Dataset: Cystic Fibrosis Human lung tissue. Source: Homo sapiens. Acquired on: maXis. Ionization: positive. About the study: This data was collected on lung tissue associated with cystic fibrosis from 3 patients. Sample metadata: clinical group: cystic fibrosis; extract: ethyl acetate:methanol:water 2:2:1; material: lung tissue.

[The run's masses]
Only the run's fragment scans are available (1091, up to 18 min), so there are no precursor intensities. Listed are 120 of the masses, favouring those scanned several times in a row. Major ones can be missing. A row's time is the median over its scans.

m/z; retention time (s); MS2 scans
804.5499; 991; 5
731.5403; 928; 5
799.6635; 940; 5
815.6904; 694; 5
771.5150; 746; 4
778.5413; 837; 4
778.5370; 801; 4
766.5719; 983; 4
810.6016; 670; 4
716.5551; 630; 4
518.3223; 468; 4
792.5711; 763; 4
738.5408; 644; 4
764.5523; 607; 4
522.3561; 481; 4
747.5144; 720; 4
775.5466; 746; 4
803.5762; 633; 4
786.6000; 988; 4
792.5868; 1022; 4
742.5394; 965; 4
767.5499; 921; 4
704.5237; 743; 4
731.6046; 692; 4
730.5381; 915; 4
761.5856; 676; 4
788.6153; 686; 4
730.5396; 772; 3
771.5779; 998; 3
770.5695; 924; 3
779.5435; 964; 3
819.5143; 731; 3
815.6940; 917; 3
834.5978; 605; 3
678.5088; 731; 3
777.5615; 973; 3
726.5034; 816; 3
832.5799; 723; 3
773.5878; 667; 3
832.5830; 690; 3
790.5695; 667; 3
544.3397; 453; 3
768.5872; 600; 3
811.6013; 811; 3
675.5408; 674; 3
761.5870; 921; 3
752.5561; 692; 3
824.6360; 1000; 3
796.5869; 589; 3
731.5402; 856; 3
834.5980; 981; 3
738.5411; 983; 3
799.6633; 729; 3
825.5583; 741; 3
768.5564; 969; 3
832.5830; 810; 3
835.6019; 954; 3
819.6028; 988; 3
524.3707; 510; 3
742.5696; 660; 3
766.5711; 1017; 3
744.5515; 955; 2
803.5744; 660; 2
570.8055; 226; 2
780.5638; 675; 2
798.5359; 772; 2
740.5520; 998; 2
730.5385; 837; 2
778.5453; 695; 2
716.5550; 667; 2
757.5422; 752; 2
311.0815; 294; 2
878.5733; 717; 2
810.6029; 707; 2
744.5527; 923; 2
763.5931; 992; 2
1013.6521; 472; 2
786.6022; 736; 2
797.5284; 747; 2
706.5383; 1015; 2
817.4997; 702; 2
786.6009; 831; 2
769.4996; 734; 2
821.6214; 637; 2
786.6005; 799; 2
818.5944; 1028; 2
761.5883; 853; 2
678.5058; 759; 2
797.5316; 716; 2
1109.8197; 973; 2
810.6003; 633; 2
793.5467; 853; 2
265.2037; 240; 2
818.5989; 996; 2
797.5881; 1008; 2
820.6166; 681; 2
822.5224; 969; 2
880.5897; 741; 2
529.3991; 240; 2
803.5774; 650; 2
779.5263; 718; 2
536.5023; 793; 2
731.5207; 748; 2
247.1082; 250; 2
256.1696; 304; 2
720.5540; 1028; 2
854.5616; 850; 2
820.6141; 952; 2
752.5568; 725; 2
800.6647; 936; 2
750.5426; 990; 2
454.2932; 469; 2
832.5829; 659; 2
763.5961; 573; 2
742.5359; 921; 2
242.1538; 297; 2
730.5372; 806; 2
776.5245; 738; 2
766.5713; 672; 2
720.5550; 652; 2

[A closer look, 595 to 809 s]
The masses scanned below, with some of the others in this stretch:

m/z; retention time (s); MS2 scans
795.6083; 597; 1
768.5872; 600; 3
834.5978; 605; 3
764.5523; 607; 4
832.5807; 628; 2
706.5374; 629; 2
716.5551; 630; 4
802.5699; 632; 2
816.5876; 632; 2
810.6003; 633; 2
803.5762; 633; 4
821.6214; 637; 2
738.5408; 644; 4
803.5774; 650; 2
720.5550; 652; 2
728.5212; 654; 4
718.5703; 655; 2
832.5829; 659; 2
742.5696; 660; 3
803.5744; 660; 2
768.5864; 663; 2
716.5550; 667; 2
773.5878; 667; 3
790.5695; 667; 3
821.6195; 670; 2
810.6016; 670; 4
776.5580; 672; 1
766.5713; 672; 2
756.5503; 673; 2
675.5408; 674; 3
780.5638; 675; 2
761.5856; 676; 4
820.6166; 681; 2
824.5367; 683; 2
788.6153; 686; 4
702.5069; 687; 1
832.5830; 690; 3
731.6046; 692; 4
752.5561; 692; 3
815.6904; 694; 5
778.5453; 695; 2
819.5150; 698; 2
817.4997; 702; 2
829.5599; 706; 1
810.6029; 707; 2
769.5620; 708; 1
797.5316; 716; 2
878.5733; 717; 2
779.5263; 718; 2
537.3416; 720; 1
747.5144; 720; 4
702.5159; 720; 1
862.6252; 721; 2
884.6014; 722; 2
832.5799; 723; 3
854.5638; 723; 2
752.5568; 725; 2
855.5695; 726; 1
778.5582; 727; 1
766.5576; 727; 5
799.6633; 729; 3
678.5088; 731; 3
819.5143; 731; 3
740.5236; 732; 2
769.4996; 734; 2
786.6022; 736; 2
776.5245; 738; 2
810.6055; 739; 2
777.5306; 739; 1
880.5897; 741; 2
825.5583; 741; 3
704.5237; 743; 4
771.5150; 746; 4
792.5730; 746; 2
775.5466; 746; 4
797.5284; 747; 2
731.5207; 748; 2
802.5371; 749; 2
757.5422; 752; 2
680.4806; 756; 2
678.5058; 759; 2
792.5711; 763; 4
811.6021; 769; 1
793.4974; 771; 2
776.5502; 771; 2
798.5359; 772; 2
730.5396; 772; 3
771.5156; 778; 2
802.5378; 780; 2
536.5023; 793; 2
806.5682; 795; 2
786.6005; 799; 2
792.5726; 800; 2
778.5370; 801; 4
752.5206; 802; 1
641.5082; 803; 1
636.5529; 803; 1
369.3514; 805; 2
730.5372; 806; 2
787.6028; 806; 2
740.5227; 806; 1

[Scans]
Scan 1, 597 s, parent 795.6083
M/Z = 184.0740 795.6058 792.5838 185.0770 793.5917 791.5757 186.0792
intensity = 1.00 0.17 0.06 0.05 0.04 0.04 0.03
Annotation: A weak lead: PC O-38:5, C46H84NO7P, [M+H]+. The selected precursor is its M+1 isotope peak. Estimated probability 0.69.

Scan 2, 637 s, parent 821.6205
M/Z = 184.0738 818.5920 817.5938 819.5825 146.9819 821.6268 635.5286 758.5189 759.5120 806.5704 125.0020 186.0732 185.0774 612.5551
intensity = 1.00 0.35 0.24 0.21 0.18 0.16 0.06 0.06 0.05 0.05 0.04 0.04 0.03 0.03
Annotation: A weak lead: SM 42:6;O3, C47H85N2O7P, [M+H]+. A better scan would help confirm this. Estimated probability 0.56.

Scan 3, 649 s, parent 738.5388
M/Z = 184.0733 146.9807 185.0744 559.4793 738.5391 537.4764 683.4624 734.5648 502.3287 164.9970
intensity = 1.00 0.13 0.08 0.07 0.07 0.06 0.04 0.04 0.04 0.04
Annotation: Tentative composition C40H78NNaO7P+. Estimated probability 0.77. Likely class: Glycerophospholipids. Another ion of the same compound would help confirm this.

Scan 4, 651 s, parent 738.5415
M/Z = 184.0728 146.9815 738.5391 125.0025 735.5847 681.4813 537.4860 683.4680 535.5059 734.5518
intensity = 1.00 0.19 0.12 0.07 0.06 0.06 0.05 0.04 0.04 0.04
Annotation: Tentative composition C40H78NNaO7P+. Estimated probability 0.79. Likely class: Glycerophospholipids. Another ion of the same compound would help confirm this.
Peaks: 681.4813 = C37H71NaO7P+ (loss of C3H7N); 738.5391 = C40H78NNaO7P+ precursor

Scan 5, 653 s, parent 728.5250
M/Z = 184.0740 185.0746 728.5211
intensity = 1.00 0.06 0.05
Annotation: C40H75NO8P+; most likely C40H74NO8P as [M+H]+. No structure assigned. Estimated probability 0.73. Likely class: Glycerophospholipids.

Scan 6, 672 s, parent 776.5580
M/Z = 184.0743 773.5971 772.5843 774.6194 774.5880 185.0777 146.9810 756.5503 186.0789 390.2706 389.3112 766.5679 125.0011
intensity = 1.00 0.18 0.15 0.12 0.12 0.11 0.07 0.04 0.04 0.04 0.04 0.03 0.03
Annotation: C45H79NO7P+; most likely C45H78NO7P as [M+H]+. No structure assigned. Estimated probability 0.89. Likely class: Glycerophospholipids.

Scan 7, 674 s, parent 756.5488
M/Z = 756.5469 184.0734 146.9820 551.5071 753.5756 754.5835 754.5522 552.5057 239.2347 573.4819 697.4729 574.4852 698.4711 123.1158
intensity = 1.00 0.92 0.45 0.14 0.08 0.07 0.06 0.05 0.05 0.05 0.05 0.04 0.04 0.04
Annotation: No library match. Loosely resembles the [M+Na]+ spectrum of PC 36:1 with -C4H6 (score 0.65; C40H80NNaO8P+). No formula scored well.

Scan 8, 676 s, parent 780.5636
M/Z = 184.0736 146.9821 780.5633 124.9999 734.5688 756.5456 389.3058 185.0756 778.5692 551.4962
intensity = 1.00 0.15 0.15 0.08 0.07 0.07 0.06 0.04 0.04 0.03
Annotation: C44H79NO8P+; most likely C44H78NO8P as [M+H]+. No structure assigned. Estimated probability 0.93.
Peaks: 389.3058 = C25H41O3+

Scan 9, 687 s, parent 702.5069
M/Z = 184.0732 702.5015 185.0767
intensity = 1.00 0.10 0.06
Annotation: Probably PC 30:2, C38H72NO8P, as [M+H]+. Estimated probability 0.80.

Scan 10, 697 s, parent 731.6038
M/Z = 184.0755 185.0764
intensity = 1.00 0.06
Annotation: Ion formula C41H84N2O6P+; adduct and structure open. Estimated probability 0.97. Likely class: Sphingolipids. A better scan would help confirm this.

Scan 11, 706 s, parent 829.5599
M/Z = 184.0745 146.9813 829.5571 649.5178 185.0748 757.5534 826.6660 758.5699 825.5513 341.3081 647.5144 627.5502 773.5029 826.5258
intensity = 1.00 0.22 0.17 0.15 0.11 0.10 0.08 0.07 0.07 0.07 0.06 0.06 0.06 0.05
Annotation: A weak lead: PC 40:9, C48H78NO8P, [M+H]+. The selected precursor is its M+1 isotope peak. Estimated probability 0.62.

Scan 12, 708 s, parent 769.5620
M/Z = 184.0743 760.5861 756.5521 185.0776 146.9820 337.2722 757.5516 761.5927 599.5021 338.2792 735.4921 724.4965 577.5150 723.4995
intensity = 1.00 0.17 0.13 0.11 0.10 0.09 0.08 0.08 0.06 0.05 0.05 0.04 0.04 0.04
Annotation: A weak lead: SM 36:1;O2, C41H83N2O6P, [M+K]+. Another ion of the same compound would help confirm this. Estimated probability 0.64.

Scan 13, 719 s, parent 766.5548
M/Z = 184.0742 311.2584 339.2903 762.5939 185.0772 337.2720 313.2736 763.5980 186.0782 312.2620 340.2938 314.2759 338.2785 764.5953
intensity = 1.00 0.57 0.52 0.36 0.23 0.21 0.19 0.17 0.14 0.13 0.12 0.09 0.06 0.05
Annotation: C40H81NO10P+; most likely C40H80NO10P as [M+H]+. No structure assigned. A better scan would help confirm this. Estimated probability 0.76.
Peaks: 311.2584 = C19H35O3+; 313.2736 = C19H37O3+; 337.2720 = C21H37O3+; 339.2903 = C21H39O3+

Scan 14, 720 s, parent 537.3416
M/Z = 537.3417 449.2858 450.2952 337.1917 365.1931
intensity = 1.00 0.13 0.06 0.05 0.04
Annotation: [M+Na]+ of C28H50O8, probably Butyryl trihexyl citrate, CCCCCCOC(=O)CC(CC(=O)OCCCCCC)(OC(=O)CCC)C(=O)OCCCCCC. Estimated probability 0.77. Likely class: Carboxylic acids and derivatives.
Structure candidates for C28H50O8 [M+Na]+, most likely first: Butyryl trihexyl citrate, CCCCCCOC(=O)CC(CC(=O)OCCCCCC)(OC(=O)CCC)C(=O)OCCCCCC: 0.77; CCCCCCOC(=O)CC(CC(=O)OC(=O)CCC)(OCCCCCC)C(=O)OCCCCCC: 0.04; not listed: 0.19
Peaks: 365.1931 = C18H30NaO6+ (loss of C10H20O2); 537.3417 = C28H50NaO8+ precursor

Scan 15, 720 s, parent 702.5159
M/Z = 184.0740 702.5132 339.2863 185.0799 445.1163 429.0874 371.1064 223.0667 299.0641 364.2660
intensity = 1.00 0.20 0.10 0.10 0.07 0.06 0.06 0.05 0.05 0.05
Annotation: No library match. Candidate ion formulas, none certain: C38H72NO10+, score 0.16.

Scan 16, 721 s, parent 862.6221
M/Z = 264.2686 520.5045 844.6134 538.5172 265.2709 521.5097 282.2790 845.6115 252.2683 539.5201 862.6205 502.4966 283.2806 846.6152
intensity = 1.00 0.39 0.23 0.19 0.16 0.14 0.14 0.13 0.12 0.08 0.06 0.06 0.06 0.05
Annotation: C46H87NO13, seen as [M+H]+: Hex2Cer 18:1;O2/16:0. Compound class: dihexosylceramide.
Peaks: 252.2683 = C17H34N+; 264.2686 = C18H34N+; 282.2790 = C18H36NO+; 502.4966 = C34H64NO+; 538.5172 = C34H68NO3+; 844.6134 = C46H86NO12+ (loss of H2O); 862.6205 = C46H88NO13+ precursor

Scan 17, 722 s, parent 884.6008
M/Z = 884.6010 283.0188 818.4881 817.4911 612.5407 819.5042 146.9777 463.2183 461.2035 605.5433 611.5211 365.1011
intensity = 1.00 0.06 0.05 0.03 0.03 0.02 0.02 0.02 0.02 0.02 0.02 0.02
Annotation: Elutes with scan 16, and together they fit one molecule, C46H87NO13, as [M+H]+ there and [M+Na]+ here. A weak lead: Hex2Cer 34:1;O2, C46H87NO13, [M+Na]+. A better scan would help confirm this. Estimated probability 0.70.
Peaks: 605.5433 = C37H74NaO4+; 884.6010 = C46H87NNaO13+ precursor

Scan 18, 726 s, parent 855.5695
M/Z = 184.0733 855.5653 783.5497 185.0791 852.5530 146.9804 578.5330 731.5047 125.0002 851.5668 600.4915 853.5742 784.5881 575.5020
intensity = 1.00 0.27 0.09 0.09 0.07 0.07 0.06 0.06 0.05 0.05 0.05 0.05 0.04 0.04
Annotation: Probably PC 42:10, C50H80NO8P, as [M+H]+. The selected precursor is its M+1 isotope peak. Estimated probability 0.74.

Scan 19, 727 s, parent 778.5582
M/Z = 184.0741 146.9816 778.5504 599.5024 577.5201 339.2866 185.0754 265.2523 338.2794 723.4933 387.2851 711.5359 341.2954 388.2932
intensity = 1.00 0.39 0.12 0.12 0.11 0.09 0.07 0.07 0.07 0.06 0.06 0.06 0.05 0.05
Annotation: A weak lead: PS 35:0, C41H80NO10P, [M+H]+. A better scan would help confirm this. Estimated probability 0.65.
Peaks: 265.2523 = C18H33O+; 338.2794 = C17H41NO3P+; 339.2866 = C21H39O3+; 577.5201 = C37H69O4+; 599.5024 = C39H67O4+; 778.5504 = C41H81NO10P+ precursor

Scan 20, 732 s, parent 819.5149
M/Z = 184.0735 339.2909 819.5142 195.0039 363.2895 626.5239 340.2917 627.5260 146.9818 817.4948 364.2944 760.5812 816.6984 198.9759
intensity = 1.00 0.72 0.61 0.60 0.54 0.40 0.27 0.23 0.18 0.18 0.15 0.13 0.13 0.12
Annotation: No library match. No formula scored well.

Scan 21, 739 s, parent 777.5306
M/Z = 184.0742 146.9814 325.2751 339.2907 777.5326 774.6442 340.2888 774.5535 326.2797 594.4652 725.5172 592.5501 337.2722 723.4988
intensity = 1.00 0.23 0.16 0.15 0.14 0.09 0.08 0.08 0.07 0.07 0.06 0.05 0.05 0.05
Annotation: A weak lead: PC 36:7, C44H74NO8P, [M+H]+. The selected precursor is its M+1 isotope peak. Estimated probability 0.54.

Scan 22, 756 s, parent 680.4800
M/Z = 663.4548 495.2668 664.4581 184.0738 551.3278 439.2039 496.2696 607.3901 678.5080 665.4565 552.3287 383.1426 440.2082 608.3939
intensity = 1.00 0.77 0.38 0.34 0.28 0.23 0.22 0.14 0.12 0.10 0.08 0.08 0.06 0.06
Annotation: Tentative composition C42H67NO4P+. Estimated probability 0.86.
Peaks: 383.1426 = C22H24O4P+; 439.2039 = C26H32O4P+; 495.2668 = C30H40O4P+ (loss of C12H27N); 551.3278 = C34H48O4P+ (loss of C8H19N); 607.3901 = C38H56O4P+ (loss of C4H11N); 663.4548 = C42H64O4P+ (loss of NH3)

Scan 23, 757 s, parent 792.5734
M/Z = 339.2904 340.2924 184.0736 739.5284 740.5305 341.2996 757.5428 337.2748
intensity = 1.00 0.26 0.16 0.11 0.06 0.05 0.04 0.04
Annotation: C42H83NO10P+; most likely C42H79O10P as [M+NH4]+. No structure assigned. Estimated probability 0.90. Likely class: Glycerophospholipids.
Peaks: 337.2748 = C21H37O3+; 339.2904 = C21H39O3+; 739.5284 = C42H76O8P+ (loss of 2 H2O + NH3); 757.5428 = C42H78O9P+ (loss of H2O + NH3)

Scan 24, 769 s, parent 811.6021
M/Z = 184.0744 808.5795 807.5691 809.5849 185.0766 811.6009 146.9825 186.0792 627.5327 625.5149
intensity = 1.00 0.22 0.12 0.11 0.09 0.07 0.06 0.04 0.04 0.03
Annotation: Probably PC 38:4, C46H84NO8P, as [M+H]+. The selected precursor is its M+1 isotope peak. Estimated probability 0.86.

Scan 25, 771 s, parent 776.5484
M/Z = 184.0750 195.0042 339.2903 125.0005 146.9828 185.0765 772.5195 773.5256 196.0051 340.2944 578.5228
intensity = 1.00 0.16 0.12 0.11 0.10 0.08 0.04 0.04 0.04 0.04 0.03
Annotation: Tentative composition C41H79NO10P+. Estimated probability 0.82. Likely class: Glycerophospholipids. A better scan would help confirm this.
Peaks: 195.0042 = C5H8O6P+; 339.2903 = C21H39O3+

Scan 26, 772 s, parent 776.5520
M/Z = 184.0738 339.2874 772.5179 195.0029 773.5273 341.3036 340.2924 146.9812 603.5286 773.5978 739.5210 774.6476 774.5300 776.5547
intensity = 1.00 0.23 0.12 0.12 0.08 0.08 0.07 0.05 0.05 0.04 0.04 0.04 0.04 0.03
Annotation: Tentative composition C45H79NO7P+.
Peaks: 339.2874 = C21H39O3+; 341.3036 = C21H41O3+; 776.5547 = C45H79NO7P+ precursor

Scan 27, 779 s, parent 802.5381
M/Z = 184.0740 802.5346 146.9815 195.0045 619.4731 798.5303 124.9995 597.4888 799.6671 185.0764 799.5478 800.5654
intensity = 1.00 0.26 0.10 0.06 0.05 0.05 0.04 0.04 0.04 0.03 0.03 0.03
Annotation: Ion formula C44H78NNaO8P+; adduct and structure open. Estimated probability 0.92. Likely class: Glycerophospholipids. A better scan would help confirm this.

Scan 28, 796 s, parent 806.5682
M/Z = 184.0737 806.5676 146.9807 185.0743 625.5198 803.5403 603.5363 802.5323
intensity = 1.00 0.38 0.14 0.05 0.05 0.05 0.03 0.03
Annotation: C46H81NO8P+; most likely C46H80NO8P as [M+H]+. No structure assigned. Estimated probability 0.89. Likely class: Glycerophospholipids.

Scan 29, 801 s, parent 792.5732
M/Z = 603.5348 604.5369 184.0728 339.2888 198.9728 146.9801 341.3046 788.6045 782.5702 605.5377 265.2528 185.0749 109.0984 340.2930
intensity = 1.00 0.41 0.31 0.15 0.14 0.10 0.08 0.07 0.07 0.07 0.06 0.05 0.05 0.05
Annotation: Tentative composition C42H83NO10P+. A better scan would help confirm this. Estimated probability 0.75.
Peaks: 265.2528 = C18H33O+; 339.2888 = C21H39O3+; 341.3046 = C21H41O3+; 603.5348 = C39H71O4+

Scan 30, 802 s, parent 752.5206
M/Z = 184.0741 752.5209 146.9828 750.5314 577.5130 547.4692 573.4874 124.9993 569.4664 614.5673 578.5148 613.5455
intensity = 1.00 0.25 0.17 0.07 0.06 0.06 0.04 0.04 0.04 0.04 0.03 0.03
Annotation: Probably PC 34:5, C42H74NO8P, as [M+H]+. A better scan would help confirm this. Estimated probability 0.71.
Peaks: 547.4692 = C35H63O4+; 573.4874 = C37H65O4+ (loss of C5H10NO4P); 752.5209 = C42H75NO8P+ precursor

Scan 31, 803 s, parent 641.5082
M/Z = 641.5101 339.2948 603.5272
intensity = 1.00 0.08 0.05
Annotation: Ion formula C39H70NaO5+; adduct and structure open. Another ion of the same compound would help confirm this.

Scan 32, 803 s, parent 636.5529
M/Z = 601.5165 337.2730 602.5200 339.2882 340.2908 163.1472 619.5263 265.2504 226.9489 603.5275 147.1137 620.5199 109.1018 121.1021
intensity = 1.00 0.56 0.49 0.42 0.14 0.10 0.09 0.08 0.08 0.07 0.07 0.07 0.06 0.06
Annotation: [M+NH4]+ of DG 18:1_18:2, C39H70O5 (rule-based lipid annotation). Double-bond positions are not determined.
Peaks: 109.1018 = C8H13+; 121.1021 = C9H13+; 163.1472 = C12H19+; 265.2504 = C18H33O+; 337.2730 = C21H37O3+; 339.2882 = C21H39O3+; 601.5165 = C39H69O4+ (loss of H2O + NH3); 619.5263 = C39H71O5+ (loss of NH3); 620.5199 = C38H70NO5+ (loss of CH4)

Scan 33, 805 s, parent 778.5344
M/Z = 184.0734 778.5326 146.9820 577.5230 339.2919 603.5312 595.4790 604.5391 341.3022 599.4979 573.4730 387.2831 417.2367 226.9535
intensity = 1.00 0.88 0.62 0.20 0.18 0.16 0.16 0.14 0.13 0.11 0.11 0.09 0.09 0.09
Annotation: C44H77NO8P+; most likely C44H76NO8P as [M+H]+. No structure assigned. Estimated probability 0.76.
Peaks: 341.3022 = C21H41O3+; 577.5230 = C37H69O4+; 778.5326 = C44H77NO8P+ precursor

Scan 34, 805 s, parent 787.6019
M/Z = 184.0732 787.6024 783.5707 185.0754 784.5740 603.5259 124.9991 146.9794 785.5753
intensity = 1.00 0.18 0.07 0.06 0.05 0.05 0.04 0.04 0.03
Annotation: Ion formula C44H85NO8P+; adduct and structure open. The selected precursor is its M+1 isotope peak. Estimated probability 0.91.

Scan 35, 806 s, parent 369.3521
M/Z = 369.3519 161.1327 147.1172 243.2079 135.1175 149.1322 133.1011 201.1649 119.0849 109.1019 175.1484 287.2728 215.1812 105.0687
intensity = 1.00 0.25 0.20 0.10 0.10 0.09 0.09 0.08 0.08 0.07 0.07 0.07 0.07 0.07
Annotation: Tentatively Cholesterol, CC(C)CCCC(C)C1CCC2C3CC=C4CC(O)CCC4(C)C3CCC12C (C27H46O, [M+H-H2O]+). Estimated probability 0.59. Likely class: Steroids and steroid derivatives.
Structure candidates for C27H46O [M+H-H2O]+, most likely first: Cholesterol, CC(C)CCCC(C)C1CCC2C3CC=C4CC(O)CCC4(C)C3CCC12C: 0.59; not listed: 0.41
Peaks: 105.0687 = C8H9+; 109.1019 = C8H13+; 119.0849 = C9H11+; 133.1011 = C10H13+; 135.1175 = C10H15+; 147.1172 = C11H15+; 149.1322 = C11H17+; 161.1327 = C12H17+; 175.1484 = C13H19+ (loss of C14H26); 201.1649 = C15H21+ (loss of C12H24); 215.1812 = C16H23+ (loss of C11H22); 287.2728 = C21H35+ (loss of C6H10); 369.3519 = C27H45+ precursor

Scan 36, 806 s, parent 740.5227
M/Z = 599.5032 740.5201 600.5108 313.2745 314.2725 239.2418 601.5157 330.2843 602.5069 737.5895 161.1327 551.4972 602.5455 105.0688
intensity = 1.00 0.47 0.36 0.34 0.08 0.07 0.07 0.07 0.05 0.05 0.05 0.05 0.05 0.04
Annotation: Lipid: PE 36:4 (C41H74NO8P, [M+H]+).
Peaks: 105.0688 = C8H9+; 161.1327 = C12H17+; 313.2745 = C19H37O3+; 599.5032 = C39H67O4+ (loss of C2H8NO4P); 600.5108 = C35H71NO4P+ (loss of C6H4O4); 740.5201 = C41H75NO8P+ precursor

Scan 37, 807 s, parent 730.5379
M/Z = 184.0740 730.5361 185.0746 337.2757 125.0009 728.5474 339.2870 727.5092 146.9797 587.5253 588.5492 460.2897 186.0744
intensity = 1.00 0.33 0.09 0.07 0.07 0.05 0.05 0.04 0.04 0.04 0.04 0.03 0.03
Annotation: C40H77NO8P+; most likely C40H76NO8P as [M+H]+. No structure assigned. Estimated probability 0.92. Likely class: Glycerophospholipids.
Peaks: 337.2757 = C21H37O3+; 339.2870 = C21H39O3+; 730.5361 = C40H77NO8P+ precursor

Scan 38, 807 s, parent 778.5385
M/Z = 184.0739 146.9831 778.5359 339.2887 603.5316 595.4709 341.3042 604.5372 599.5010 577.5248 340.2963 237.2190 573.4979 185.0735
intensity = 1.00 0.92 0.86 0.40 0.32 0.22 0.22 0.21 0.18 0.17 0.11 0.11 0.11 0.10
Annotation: A weak lead: PC 36:6, C44H76NO8P, [M+H]+. A better scan would help confirm this. Estimated probability 0.66.
Peaks: 339.2887 = C21H39O3+; 341.3042 = C21H41O3+; 599.5010 = C39H67O4+ (loss of C5H10NO4P)

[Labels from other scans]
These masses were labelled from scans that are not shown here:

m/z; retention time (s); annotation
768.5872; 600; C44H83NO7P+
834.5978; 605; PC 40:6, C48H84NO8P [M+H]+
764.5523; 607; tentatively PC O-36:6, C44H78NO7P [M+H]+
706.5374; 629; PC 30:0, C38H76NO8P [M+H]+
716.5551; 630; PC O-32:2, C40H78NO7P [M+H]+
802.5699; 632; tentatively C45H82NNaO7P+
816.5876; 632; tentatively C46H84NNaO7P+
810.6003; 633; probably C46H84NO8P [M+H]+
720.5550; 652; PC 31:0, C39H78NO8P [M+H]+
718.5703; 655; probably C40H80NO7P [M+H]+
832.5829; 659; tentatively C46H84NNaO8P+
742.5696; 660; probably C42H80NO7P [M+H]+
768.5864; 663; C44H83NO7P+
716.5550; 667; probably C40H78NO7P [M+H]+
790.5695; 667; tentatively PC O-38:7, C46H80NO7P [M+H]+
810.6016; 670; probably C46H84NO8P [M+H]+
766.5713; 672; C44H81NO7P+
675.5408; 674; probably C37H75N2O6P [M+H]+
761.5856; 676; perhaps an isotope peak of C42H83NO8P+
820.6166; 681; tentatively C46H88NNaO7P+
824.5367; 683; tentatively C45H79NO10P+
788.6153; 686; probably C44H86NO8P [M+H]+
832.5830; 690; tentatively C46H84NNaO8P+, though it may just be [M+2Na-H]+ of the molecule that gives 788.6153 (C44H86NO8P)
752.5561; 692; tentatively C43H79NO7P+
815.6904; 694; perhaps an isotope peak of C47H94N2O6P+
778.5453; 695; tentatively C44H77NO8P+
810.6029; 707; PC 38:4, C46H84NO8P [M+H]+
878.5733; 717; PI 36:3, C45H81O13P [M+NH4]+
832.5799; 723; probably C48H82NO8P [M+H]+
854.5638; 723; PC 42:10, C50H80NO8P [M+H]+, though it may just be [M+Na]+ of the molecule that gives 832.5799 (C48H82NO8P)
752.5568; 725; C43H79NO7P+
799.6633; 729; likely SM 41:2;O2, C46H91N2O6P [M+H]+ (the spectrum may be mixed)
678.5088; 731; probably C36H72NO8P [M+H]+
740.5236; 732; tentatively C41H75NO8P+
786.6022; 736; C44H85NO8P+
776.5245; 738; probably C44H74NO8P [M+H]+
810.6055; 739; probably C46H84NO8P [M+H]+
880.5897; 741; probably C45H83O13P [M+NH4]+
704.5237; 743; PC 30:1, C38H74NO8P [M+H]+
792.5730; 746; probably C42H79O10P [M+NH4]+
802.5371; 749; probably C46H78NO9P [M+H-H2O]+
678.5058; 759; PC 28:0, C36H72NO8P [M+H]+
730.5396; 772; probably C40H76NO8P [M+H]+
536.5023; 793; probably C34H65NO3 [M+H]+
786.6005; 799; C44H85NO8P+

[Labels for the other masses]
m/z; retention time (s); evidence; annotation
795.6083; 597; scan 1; perhaps an isotope peak of C46H85NO7P+
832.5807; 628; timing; probably [M+Na]+ of the molecule that gives 810.6003 (C46H84NO8P)
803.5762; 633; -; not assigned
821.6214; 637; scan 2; tentatively SM 42:6;O3, C47H85N2O7P [M+H]+
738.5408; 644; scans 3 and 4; tentatively C40H78NNaO7P+
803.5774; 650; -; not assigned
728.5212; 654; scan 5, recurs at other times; probably C40H74NO8P [M+H]+ (perhaps background, or a peak's tail)
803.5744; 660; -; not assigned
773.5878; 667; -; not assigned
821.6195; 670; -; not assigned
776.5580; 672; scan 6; probably C45H78NO7P [M+H]+
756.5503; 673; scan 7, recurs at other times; not assigned (perhaps background, or a peak's tail)
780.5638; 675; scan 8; probably C44H78NO8P [M+H]+
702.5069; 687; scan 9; likely PC 30:2, C38H72NO8P [M+H]+
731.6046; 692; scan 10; probably C41H84N2O6P+
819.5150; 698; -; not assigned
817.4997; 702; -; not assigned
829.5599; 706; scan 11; perhaps an isotope peak of C48H79NO8P+
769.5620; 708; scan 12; tentatively SM 36:1;O2, C41H83N2O6P [M+K]+
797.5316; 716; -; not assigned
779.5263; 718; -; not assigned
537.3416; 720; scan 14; likely Butyryl trihexyl citrate, C28H50O8 [M+Na]+, usually a lab contaminant
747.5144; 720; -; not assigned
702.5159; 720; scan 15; not assigned
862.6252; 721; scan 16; putatively Hex2Cer 18:1;O2/16:0, C46H87NO13 [M+H]+
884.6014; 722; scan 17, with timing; probably [M+Na]+ of the molecule that gives 862.6252 (putatively Hex2Cer 18:1;O2/16:0)
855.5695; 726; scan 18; perhaps an isotope peak of C50H81NO8P+
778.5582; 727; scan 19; tentatively PS 35:0, C41H80NO10P [M+H]+
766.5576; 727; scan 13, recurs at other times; probably C40H80NO10P [M+H]+ (perhaps background, or a peak's tail)
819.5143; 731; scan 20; not assigned
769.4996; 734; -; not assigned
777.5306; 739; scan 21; perhaps an isotope peak of C44H75NO8P+
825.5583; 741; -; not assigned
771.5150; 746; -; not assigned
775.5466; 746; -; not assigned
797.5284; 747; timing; probably [M+Na]+ of the molecule that gives 792.5730 (C42H79O10P)
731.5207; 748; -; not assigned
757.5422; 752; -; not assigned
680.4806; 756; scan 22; tentatively C42H67NO4P+
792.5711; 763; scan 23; probably C42H79O10P [M+NH4]+
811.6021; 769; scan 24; perhaps an isotope peak of C46H85NO8P+
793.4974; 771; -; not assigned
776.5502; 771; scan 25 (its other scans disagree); tentatively C41H79NO10P+
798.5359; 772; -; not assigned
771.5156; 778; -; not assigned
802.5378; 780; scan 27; probably C44H78NNaO8P+
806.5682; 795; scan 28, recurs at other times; probably C46H80NO8P [M+H]+ (perhaps background, or a peak's tail)
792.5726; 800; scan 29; tentatively C42H83NO10P+
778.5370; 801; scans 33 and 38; tentatively PC 36:6, C44H76NO8P [M+H]+
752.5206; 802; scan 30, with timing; likely PC 34:5, C42H74NO8P [M+H]+, though it may just be [M+Na]+ of the molecule that gives 730.5372 (C40H76NO8P)
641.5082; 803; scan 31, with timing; probably [M+Na]+ of the molecule that gives 636.5529 (DG 18:1_18:2)
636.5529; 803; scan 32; DG 18:1_18:2, C39H70O5 [M+NH4]+
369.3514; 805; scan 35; tentatively Cholesterol, C27H46O [M+H-H2O]+
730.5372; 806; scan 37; probably C40H76NO8P [M+H]+
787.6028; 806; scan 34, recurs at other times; perhaps an isotope peak of C44H85NO8P+ (perhaps background, or a peak's tail)
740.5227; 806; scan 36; PE 36:4, C41H74NO8P [M+H]+

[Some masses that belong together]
- At 633 s, 2 masses probably come from one molecule, C46H84NO8P: 810.6003 [M+H]+ and 832.5807 [M+Na]+.
- At 721 s, 2 masses probably come from one molecule, putatively Hex2Cer 18:1;O2/16:0 (C46H87NO13): 862.6252 [M+H]+ and 884.6014 [M+Na]+.
- At 746 s, 2 masses probably come from one molecule, C42H79O10P: 792.5730 [M+NH4]+ and 797.5284 [M+Na]+.
- At 803 s, 2 masses probably come from one molecule, DG 18:1_18:2 (C39H70O5): 636.5529 [M+NH4]+ and 641.5082 [M+Na]+.